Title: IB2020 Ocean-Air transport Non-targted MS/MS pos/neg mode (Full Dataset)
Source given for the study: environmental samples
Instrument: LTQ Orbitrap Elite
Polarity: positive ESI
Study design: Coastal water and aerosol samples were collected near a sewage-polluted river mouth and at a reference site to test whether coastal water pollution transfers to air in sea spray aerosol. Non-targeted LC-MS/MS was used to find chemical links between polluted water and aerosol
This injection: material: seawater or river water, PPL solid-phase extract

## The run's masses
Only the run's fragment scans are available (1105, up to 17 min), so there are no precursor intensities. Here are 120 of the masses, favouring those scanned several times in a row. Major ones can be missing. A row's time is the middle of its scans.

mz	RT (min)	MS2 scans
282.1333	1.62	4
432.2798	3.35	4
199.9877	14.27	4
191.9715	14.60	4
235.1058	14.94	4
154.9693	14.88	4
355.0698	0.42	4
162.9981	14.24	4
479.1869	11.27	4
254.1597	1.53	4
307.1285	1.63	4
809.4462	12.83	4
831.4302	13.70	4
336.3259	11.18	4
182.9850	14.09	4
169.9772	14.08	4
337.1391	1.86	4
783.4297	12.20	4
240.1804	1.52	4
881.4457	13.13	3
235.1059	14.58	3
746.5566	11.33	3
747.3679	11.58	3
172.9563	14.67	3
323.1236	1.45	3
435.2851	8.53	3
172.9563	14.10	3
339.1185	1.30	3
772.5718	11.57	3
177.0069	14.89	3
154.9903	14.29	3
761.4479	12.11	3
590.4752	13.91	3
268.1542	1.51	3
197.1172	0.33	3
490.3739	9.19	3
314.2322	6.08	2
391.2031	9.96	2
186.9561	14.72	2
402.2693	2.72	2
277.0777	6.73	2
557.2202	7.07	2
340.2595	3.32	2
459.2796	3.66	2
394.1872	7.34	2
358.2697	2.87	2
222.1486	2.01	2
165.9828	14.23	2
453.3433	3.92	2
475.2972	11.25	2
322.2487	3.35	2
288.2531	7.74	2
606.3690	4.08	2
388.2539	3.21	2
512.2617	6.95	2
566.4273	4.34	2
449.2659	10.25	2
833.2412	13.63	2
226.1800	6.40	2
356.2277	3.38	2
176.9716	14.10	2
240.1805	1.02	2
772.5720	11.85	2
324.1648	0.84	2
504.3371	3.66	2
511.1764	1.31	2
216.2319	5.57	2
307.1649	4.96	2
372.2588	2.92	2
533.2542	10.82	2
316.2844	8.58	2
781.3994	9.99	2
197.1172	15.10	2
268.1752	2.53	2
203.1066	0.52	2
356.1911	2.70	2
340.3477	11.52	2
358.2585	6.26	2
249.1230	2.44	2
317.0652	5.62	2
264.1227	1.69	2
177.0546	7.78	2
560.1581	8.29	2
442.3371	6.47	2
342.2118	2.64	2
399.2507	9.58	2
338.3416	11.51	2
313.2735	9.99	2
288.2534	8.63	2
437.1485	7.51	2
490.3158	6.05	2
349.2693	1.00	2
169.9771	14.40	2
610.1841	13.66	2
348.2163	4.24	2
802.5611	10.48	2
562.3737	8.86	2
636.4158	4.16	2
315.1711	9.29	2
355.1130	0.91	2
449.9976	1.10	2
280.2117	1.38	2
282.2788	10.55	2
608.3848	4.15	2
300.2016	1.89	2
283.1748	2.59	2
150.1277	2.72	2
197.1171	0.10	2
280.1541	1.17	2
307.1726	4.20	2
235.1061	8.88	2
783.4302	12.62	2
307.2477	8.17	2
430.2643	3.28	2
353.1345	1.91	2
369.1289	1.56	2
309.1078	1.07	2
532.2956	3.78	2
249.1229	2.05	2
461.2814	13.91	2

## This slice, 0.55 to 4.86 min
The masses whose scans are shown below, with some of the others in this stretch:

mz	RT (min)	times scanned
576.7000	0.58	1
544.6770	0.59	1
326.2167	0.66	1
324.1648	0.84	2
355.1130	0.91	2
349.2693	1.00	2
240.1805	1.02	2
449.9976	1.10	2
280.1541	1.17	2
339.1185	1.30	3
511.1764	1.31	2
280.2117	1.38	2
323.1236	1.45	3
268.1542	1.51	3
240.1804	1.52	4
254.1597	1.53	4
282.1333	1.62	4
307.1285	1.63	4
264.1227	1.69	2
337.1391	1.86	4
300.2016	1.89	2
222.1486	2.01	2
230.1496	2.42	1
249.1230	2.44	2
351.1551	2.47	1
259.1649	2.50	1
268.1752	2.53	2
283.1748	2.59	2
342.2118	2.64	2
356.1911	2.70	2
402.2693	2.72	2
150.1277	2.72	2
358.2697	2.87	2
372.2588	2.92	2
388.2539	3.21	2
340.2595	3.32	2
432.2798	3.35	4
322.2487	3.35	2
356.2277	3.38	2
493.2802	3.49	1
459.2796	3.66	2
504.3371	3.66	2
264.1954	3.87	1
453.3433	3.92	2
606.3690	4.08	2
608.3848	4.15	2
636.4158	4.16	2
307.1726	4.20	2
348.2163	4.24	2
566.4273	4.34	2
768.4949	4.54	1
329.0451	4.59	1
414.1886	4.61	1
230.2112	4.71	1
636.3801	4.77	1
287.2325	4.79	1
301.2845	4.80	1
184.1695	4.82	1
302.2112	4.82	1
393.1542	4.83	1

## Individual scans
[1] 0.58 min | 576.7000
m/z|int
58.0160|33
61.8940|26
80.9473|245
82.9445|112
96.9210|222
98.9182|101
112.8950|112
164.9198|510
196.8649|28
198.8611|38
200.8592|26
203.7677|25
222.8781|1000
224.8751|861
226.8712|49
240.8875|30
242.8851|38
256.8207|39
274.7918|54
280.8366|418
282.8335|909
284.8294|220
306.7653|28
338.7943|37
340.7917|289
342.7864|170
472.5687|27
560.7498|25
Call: Reads as inorganic or metal-containing ion.

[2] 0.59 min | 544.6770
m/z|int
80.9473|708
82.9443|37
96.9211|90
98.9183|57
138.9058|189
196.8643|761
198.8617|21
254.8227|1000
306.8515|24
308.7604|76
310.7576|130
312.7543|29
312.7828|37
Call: Reads as inorganic or metal-containing ion.

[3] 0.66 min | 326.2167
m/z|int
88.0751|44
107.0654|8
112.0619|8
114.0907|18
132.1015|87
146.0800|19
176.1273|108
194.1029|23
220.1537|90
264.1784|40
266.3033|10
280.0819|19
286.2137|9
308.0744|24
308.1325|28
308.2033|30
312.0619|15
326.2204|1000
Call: Tentative formulas, best first: C14H32NO7+, score 0.91. Assuming C14H32NO7+: assigned ions: 264.1784 C12H26NO5+, 220.1537 C10H22NO4+, 176.1273 C8H18NO3+, 146.0800 C6H12NO3+, 132.1015 C6H14NO2+, 114.0907 C6H12NO+, 88.0751 C4H10NO+.

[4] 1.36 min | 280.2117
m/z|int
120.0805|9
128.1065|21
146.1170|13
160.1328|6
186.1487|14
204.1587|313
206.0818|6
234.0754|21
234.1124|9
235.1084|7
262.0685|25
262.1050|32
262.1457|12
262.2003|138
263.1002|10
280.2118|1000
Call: C13H30NO5+; most likely C13H29NO5 as [M+H]+. No structure assigned.
Annotated peaks: 280.2118 C13H30NO5+ precursor; 262.2003 C13H28NO4+ (loss of H2O); 204.1587 C10H22NO3+ (loss of C3H8O2); 186.1487 C10H20NO2+; 146.1170 C7H16NO2+; 128.1065 C7H14NO+

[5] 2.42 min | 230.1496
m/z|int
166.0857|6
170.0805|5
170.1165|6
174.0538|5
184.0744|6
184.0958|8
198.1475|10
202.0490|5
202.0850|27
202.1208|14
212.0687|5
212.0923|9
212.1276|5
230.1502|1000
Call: Low-mass fragments fit 170.1165 C9H16NO2+, 170.0805 C8H12NO3+.

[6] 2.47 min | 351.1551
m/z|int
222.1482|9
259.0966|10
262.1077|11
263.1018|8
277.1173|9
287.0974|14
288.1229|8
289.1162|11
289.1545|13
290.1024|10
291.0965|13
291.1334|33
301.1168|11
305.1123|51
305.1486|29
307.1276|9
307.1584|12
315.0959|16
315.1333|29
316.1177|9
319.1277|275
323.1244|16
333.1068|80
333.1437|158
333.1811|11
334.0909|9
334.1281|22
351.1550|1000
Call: Tentative composition C17H23N2O6+.
Annotated peaks: 351.1550 C17H23N2O6+ precursor; 334.1281 C17H20NO6+ (loss of NH3); 333.1437 C17H21N2O5+ (loss of H2O); 319.1277 C16H19N2O5+ (loss of CH4O); 315.1333 C17H19N2O4+ (loss of 2 H2O); 305.1486 C16H21N2O4+ (loss of CH2O2); 305.1123 C15H17N2O5+ (loss of C2H6O); 301.1168 C16H17N2O4+; 291.1334 C15H19N2O4+ (loss of C2H4O2); 291.0965 C14H15N2O5+ (loss of C3H8O); 289.1162 C15H17N2O4+ (loss of C2H6O2)

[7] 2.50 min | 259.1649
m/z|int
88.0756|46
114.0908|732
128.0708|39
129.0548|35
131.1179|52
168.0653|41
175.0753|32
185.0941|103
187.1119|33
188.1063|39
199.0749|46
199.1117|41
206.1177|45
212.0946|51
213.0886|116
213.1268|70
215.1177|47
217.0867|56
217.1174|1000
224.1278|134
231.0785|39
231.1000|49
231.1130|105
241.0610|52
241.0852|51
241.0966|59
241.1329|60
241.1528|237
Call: C12H23N2O4+; most likely C12H22N2O4 as [M+H]+. No structure assigned. This scan alone may not settle the call.
Annotated peaks: 241.1528 C12H21N2O3+ (loss of H2O); 224.1278 C12H18NO3+ (loss of H2O + NH3); 217.1174 C9H17N2O4+ (loss of C3H6); 131.1179 C6H15N2O+; 114.0908 C6H12NO+; 88.0756 C4H10NO+
Possible structures for C12H22N2O4 [M+H]+ (probability): NC(=O)CCCCCNC(=O)CCCCC(=O)O (in silico): 0.13; something else: 0.87

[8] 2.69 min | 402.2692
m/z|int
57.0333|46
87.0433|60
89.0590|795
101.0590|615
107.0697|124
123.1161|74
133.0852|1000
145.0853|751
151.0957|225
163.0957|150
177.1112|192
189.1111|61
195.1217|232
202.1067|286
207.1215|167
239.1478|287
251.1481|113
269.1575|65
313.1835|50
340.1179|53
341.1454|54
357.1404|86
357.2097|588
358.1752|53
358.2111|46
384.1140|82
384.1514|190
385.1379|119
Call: The ion is C17H40NO9+.
Annotated peaks: 357.2097 C15H33O9+ (loss of C2H7N); 313.1835 C13H29O8+ (loss of C4H11NO); 269.1575 C11H25O7+; 239.1478 C10H23O6+; 207.1215 C9H19O5+; 202.1067 C9H16NO4+; 195.1217 C8H19O5+; 189.1111 C9H17O4+; 177.1112 C8H17O4+; 163.0957 C7H15O4+; 151.0957 C6H15O4+; 145.0853 C7H13O3+; 133.0852 C6H13O3+; 123.1161 C9H15+; 107.0697 C4H11O3+; 101.0590 C5H9O2+; 89.0590 C4H9O2+; 87.0433 C4H7O2+; 57.0333 C3H5O+

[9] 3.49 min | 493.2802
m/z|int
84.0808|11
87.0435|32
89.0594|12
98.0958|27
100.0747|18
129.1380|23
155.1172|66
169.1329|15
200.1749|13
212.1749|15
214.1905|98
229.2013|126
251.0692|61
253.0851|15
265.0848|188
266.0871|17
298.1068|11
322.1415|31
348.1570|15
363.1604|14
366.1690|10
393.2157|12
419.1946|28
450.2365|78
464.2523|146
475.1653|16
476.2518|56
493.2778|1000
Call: Tentatively O=C1C2c3cc(ccc3OC2c2ccc(O)cc2)C2CC(O)=NCCCN1CCCCNCCCN2 or a related isomer (C28H36N4O4, [M+H]+).
Annotated peaks: 493.2778 C28H37N4O4+ precursor; 476.2518 C28H34N3O4+ (loss of NH3); 464.2523 C27H34N3O4+ (loss of CH3N); 450.2365 C26H32N3O4+ (loss of C2H5N); 419.1946 C25H27N2O4+ (loss of C3H10N2); 393.2157 C24H29N2O3+; 366.1690 C22H24NO4+; 348.1570 C22H22NO3+; 322.1415 C20H20NO3+; 298.1068 C17H16NO4+; 265.0848 C17H13O3+; 253.0851 C16H13O3+; 251.0692 C16H11O3+; 229.2013 C11H25N4O+; 214.1905 C11H24N3O+; 212.1749 C11H22N3O+; 200.1749 C10H22N3O+; 169.1329 C9H17N2O+; 155.1172 C8H15N2O+; 129.1380 C7H17N2+; 100.0747 C5H10NO+; 98.0958 C6H12N+; 87.0435 C4H7O2+; 84.0808 C5H10N+
Possible structures for C28H36N4O4 [M+H]+ (probability): O=C1C2c3cc(ccc3OC2c2ccc(O)cc2)C2CC(O)=NCCCN1CCCCNCCCN2: 0.35; O=C1CC2NCCCNCCCCN(CCCN1)C(=O)C=Cc1ccc(O)c(c1)Oc1ccc2cc1: 0.12; O=C1CC2NCCCNCCCCN(CCCN1)C(=O)C1c3c(cccc32)OC1c1ccc(O)cc1: 0.11; O=C1CC2NCCCCNCCCN(CCCN1)C(=O)C1c3cc2ccc3OC1c1ccc(O)cc1: 0.06; something else: 0.36

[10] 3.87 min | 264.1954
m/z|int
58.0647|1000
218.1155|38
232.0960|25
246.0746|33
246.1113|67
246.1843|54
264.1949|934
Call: Tentative composition C16H26NO2+. This scan alone may not settle the call.
Annotated peaks: 264.1949 C16H26NO2+ precursor; 246.1843 C16H24NO+ (loss of H2O); 58.0647 C3H8N+
Possible structures for C16H25NO2 [M+H]+ (probability): Tramadol, COc1cccc(C2(O)CCCCC2CN(C)C)c1: 0.31; Desvenlafaxine, CN(C)CC(c1ccc(O)cc1)C1(O)CCCCC1: 0.05; something else: 0.64

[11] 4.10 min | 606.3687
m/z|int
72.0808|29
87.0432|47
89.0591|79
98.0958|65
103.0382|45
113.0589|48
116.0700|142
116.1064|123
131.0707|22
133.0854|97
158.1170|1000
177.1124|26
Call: The ion is C26H56NO14+. This scan alone may not settle the call.
Annotated peaks: 158.1170 C8H16NO2+; 133.0854 C6H13O3+; 113.0589 C6H9O2+; 103.0382 C4H7O3+; 89.0591 C4H9O2+; 87.0432 C4H7O2+

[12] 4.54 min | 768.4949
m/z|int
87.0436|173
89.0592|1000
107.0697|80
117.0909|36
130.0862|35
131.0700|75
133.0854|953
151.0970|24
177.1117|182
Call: C34H74NO17+; most likely C34H70O17 as [M+NH4]+. No structure assigned. Class: Organooxygen compounds.
Annotated peaks: 177.1117 C8H17O4+; 133.0854 C6H13O3+; 131.0700 C6H11O3+; 107.0697 C4H11O3+; 89.0592 C4H9O2+; 87.0436 C4H7O2+
Possible structures for C34H70O17 [M+NH4]+ (probability): CCC(CO)(COCCOCCOCCOCCOCCOCCOCCO)COCCOCCOCCOCCOCCOCCOCCO (in silico): 0.07; CCC(COCCOCCOCCOCCO)(COCCOCCOCCOCCOCCO)COCCOCCOCCOCCOCCO (in silico): 0.04; something else: 0.89

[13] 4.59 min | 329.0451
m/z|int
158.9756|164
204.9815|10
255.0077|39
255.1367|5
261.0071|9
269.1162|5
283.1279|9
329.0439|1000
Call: [M+H]+ of C14H14Cl2N2O3; best candidate, uncertain: OCC1COC(Cn2ccnc2)(c2ccc(Cl)cc2Cl)O1. Class: Benzene and substituted derivatives.
Annotated peaks: 329.0439 C14H15Cl2N2O3+ precursor; 261.0071 C11H11Cl2O3+ (loss of C3H4N2); 255.0077 C11H9Cl2N2O+ (loss of C3H6O2); 204.9815 C8H7Cl2O2+; 158.9756 C7H5Cl2+
Possible structures for C14H14Cl2N2O3 [M+H]+ (probability): OCC1COC(Cn2ccnc2)(c2ccc(Cl)cc2Cl)O1: 0.66; something else: 0.34

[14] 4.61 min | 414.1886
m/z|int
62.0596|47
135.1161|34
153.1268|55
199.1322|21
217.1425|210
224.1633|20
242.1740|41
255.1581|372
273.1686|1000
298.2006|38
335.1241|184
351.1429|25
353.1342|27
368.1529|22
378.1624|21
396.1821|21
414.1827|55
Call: Mass differences fit C2H8NO4P to 273.1686. Tentative formulas, best first: C16H33NO9P+, score 0.61; C21H29NNaO6+, score 0.17. Assuming C16H33NO9P+: peaks explained: 335.1241 C14H24O7P+, 273.1686 C14H25O5+, 255.1581 C14H23O4+, 242.1740 C13H24NO3+, 217.1425 C11H21O4+, 153.1268 C10H17O+, 62.0596 C2H8NO+.

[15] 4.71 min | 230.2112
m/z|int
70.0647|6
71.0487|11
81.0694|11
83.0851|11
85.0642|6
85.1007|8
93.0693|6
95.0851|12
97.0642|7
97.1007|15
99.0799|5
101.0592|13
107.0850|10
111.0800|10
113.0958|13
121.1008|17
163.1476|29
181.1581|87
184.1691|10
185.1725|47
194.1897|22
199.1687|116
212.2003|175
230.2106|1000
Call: C13H28NO2+; most likely C13H27NO2 as [M+H]+. No structure assigned.
Annotated peaks: 230.2106 C13H28NO2+ precursor; 212.2003 C13H26NO+ (loss of H2O); 199.1687 C12H23O2+ (loss of CH5N); 194.1897 C13H24N+ (loss of 2 H2O); 184.1691 C11H22NO+ (loss of C2H6O); 181.1581 C12H21O+; 163.1476 C12H19+; 121.1008 C9H13+; 113.0958 C7H13O+; 111.0800 C7H11O+; 107.0850 C8H11+; 101.0592 C5H9O2+; 97.1007 C7H13+; 95.0851 C7H11+; 85.1007 C6H13+; 83.0851 C6H11+; 81.0694 C6H9+; 71.0487 C4H7O+

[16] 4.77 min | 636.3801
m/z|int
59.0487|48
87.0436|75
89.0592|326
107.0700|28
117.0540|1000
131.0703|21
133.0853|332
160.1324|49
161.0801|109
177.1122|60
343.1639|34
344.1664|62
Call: [M+NH4]+ of C27H54O15, probably COC(=O)COCCOCCOCCOCCOCCOCCOCCOCCOCCOCCOCCOCCO. Class: Carboxylic acids and derivatives.
Annotated peaks: 177.1122 C8H17O4+ (piece *CCOCCOCCOCCO); 161.0801 C7H13O4+; 160.1324 C8H18NO2+; 133.0853 C6H13O3+ (piece *CCOCCOCCO); 117.0540 C5H9O3+; 89.0592 C4H9O2+ (piece *CCOCCO); 87.0436 C4H7O2+; 59.0487 C3H7O+
Possible structures for C27H54O15 [M+NH4]+ (probability): COC(=O)COCCOCCOCCOCCOCCOCCOCCOCCOCCOCCOCCOCCO: 0.74; O=C(O)CCOCCOCCOCCOCCOCCOCCOCCOCCOCCOCCOCCOCCO: 0.06; something else: 0.20

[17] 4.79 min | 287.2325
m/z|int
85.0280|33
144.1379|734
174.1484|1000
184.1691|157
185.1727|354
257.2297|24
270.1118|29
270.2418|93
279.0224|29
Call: Tentative composition C15H31N2O3+. This scan alone may not settle the call.
Annotated peaks: 184.1691 C11H22NO+; 174.1484 C9H20NO2+; 144.1379 C8H18NO+

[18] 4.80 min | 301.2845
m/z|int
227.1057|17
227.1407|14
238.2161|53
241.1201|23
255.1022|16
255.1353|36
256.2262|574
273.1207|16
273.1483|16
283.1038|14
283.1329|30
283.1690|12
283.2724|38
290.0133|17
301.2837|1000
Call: Tentative composition C17H37N2O2+.
Annotated peaks: 301.2837 C17H37N2O2+ precursor; 283.2724 C17H35N2O+ (loss of H2O); 256.2262 C15H30NO2+ (loss of C2H7N); 238.2161 C15H28NO+

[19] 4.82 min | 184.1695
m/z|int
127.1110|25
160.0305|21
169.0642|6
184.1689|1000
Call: The ion is C11H22NO+.

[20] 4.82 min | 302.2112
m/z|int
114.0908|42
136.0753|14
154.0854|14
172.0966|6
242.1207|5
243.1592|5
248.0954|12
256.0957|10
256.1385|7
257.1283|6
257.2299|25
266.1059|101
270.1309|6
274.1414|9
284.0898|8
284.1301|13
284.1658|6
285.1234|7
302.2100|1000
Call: Low-mass fragments fit 154.0854 C8H12NO2+, 136.0753 C8H10NO+, 114.0908 C6H12NO+.

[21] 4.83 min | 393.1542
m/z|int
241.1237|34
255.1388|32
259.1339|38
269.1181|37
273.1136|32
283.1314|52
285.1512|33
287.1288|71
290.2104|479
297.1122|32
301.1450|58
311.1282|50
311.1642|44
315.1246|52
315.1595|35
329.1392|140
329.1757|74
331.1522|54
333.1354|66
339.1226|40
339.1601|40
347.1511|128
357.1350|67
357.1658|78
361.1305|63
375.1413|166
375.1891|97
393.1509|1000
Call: The ion is C20H25O8+. This scan alone may not settle the call.

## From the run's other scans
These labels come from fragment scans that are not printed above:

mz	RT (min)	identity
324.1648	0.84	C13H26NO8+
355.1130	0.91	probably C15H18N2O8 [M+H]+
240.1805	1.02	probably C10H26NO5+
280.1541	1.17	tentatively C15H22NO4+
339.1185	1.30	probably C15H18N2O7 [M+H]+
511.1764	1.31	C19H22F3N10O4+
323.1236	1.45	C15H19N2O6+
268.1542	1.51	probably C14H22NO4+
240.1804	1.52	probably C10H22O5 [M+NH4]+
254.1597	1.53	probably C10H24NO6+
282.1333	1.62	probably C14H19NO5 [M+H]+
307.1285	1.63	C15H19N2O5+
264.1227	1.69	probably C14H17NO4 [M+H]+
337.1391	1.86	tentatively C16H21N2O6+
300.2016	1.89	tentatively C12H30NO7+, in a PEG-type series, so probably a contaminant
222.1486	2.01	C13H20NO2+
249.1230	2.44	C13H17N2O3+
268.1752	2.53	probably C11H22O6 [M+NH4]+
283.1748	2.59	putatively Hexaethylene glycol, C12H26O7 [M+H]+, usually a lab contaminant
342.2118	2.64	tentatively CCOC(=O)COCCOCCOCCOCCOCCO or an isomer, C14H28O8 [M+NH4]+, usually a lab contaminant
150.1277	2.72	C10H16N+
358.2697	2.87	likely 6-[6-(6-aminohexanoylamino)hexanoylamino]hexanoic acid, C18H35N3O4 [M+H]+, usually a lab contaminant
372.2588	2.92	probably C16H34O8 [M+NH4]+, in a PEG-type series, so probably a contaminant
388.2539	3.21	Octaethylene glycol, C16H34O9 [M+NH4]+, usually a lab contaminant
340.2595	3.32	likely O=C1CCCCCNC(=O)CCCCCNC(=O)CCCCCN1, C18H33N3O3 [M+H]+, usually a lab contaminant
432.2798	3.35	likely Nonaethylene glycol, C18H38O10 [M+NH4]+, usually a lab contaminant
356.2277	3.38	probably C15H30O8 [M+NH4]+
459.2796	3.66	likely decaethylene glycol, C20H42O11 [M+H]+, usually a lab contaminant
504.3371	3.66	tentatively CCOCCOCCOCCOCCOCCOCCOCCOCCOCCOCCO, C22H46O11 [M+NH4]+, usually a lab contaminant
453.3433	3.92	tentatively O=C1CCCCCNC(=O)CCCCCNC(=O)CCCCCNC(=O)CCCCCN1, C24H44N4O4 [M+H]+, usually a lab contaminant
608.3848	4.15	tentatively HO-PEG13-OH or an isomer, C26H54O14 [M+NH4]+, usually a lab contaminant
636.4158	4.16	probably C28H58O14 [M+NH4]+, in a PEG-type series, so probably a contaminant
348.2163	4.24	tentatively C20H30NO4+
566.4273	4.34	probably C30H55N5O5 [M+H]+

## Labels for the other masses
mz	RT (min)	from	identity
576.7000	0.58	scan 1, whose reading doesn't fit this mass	unassigned
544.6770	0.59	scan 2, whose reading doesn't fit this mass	unassigned
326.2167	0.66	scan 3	unassigned
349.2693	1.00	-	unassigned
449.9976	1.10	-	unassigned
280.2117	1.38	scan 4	probably C13H29NO5 [M+H]+
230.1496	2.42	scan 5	unassigned
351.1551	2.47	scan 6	tentatively C17H23N2O6+
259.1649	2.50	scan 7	probably C12H22N2O4 [M+H]+
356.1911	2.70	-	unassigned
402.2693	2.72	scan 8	C17H40NO9+
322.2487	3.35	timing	probably [M+H-H2O]+ of the molecule that gives 340.2595 (likely O=C1CCCCCNC(=O)CCCCCNC(=O)CCCCCN1), usually a lab contaminant
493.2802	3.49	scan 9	tentatively O=C1C2c3cc(ccc3OC2c2ccc(O)cc2)C2CC(O)=NCCCN1CCCCNCCCN2 or an isomer, C28H36N4O4 [M+H]+
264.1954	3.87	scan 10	tentatively C16H26NO2+
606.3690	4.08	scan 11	probably C26H56NO14+
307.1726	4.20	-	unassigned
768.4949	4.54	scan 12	probably C34H70O17 [M+NH4]+
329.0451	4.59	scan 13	tentatively OCC1COC(Cn2ccnc2)(c2ccc(Cl)cc2Cl)O1, C14H14Cl2N2O3 [M+H]+
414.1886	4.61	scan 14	unassigned
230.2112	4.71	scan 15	probably C13H27NO2 [M+H]+
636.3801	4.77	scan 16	likely COC(=O)COCCOCCOCCOCCOCCOCCOCCOCCOCCOCCOCCOCCO, C27H54O15 [M+NH4]+, usually a lab contaminant
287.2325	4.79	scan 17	tentatively C15H31N2O3+
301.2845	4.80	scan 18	tentatively C17H37N2O2+
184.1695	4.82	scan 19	probably C11H22NO+
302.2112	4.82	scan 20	unassigned
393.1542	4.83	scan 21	probably C20H25O8+

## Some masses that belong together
- At 3.32 min, 2 masses probably come from one molecule, likely O=C1CCCCCNC(=O)CCCCCNC(=O)CCCCCN1 (C18H33N3O3), usually a lab contaminant: 340.2595 [M+H]+ and 322.2487 [M+H-H2O]+.